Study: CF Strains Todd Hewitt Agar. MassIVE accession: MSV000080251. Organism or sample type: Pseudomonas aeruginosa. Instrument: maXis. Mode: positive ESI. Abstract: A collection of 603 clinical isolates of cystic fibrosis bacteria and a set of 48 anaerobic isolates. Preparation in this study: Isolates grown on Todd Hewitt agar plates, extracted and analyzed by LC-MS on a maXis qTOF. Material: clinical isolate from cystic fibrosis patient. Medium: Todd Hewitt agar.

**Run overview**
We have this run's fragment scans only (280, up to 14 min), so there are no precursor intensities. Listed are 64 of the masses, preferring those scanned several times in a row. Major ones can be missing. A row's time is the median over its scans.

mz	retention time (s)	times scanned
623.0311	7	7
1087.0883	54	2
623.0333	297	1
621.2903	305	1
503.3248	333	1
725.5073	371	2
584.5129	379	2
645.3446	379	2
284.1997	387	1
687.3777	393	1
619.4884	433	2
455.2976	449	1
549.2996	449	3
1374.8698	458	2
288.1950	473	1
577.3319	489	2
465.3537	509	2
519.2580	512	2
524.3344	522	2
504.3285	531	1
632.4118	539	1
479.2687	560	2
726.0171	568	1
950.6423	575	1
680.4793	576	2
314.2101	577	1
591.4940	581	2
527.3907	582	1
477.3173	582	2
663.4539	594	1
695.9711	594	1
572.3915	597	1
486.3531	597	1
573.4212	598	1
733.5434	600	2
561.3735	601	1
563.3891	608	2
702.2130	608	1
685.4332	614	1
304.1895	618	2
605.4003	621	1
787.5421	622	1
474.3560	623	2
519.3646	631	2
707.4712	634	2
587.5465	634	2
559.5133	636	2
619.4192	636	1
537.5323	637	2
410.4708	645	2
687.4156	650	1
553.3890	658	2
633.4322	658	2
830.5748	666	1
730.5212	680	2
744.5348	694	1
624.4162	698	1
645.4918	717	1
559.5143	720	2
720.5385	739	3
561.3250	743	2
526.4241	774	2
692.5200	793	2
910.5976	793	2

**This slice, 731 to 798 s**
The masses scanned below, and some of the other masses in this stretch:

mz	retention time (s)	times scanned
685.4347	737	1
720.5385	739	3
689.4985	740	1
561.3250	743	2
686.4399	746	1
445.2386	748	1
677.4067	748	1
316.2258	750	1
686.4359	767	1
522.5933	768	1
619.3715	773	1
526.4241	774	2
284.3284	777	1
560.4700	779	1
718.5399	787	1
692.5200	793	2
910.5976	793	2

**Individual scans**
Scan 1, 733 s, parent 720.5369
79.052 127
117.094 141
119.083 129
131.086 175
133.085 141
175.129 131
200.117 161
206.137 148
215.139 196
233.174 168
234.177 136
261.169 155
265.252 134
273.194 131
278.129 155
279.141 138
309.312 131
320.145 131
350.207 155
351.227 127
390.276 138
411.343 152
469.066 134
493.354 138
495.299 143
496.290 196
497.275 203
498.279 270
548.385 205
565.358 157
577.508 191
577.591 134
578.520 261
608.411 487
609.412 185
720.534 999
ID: Small ions: 131.086 C10H11+.

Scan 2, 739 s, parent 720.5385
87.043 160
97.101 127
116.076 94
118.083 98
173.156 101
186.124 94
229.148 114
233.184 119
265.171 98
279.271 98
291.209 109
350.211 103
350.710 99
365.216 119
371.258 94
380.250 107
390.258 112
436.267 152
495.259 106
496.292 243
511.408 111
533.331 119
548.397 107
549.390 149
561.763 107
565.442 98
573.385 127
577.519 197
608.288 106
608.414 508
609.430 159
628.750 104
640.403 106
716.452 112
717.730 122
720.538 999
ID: Small ions: 97.101 C7H13+, 87.043 C4H7O2+.

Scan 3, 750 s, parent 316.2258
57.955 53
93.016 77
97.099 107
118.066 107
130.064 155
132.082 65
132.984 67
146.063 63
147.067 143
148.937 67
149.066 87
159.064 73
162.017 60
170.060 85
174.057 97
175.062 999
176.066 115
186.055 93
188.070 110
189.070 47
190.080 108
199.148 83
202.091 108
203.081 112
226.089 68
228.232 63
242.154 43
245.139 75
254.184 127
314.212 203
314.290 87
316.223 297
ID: Ion C20H30NO2+, likely [M+H]+ of C20H29NO2; structure open. Class: Quinolines and derivatives.
Annotated peaks:
m/z 316.223 C20H30NO2+ precursor
m/z 242.154 C16H20NO+ (C4H10O lost)
m/z 199.148 C15H19+
m/z 188.070 C11H10NO2+
m/z 170.060 C11H8NO+
m/z 130.064 C9H8N+

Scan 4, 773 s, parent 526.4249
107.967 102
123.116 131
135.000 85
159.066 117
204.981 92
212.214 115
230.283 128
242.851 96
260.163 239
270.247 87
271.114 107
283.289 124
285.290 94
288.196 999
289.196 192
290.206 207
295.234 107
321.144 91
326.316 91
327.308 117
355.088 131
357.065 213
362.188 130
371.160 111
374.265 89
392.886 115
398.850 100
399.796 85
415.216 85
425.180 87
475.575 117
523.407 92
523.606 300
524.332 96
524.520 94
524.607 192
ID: Tentative composition C34H56NO3+.

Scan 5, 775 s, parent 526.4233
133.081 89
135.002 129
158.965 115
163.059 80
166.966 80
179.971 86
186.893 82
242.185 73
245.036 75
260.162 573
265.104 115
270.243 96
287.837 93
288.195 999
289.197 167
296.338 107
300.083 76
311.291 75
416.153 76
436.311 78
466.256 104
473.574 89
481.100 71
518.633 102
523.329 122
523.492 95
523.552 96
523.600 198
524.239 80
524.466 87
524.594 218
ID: Tentative composition C34H56NO3+.
Annotated peaks:
m/z 311.291 C20H39O2+
m/z 288.195 C18H26NO2+
m/z 270.243 C16H32NO2+
m/z 260.162 C16H22NO2+

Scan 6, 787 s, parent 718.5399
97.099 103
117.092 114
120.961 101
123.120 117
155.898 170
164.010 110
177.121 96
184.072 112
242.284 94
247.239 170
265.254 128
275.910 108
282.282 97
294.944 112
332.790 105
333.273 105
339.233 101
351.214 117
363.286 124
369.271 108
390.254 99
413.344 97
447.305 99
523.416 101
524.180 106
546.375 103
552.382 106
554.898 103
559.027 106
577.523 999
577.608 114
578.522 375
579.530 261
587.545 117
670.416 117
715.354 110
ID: The ion is C39H77NO8P+. A better scan would help confirm this.

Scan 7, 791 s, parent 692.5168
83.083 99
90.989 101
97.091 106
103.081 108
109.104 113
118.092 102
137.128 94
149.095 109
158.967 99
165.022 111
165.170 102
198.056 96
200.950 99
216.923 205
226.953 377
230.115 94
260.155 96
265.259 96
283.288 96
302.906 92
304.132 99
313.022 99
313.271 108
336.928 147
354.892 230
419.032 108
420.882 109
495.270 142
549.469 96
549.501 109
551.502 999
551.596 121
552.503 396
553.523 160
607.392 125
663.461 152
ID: The ion is C37H75NO8P+. A better scan would help confirm this.

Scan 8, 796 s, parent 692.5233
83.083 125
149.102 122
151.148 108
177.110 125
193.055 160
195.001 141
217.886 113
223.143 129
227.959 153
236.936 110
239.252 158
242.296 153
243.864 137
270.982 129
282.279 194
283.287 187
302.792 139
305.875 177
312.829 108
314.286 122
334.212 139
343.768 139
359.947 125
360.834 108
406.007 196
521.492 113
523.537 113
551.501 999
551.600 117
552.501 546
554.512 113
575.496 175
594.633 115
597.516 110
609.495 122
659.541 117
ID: Lipid: PE 32:0 (C37H74NO8P, [M+H]+).
Annotated peaks:
m/z 554.512 C34H68NO4+
m/z 551.501 C35H67O4+
m/z 521.492 C34H65O3+
m/z 334.212 C16H33NO4P+
m/z 282.279 C18H36NO+
m/z 151.148 C11H19+

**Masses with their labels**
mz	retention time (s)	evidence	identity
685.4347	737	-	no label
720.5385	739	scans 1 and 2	no label
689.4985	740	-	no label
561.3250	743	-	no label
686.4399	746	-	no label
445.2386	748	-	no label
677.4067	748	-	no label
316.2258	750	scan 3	probably C20H29NO2 [M+H]+
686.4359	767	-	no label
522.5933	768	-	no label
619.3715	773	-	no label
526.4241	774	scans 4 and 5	tentatively C34H56NO3+
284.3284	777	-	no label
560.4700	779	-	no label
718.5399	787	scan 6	probably C39H77NO8P+
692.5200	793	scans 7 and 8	PE 32:0, C37H74NO8P [M+H]+
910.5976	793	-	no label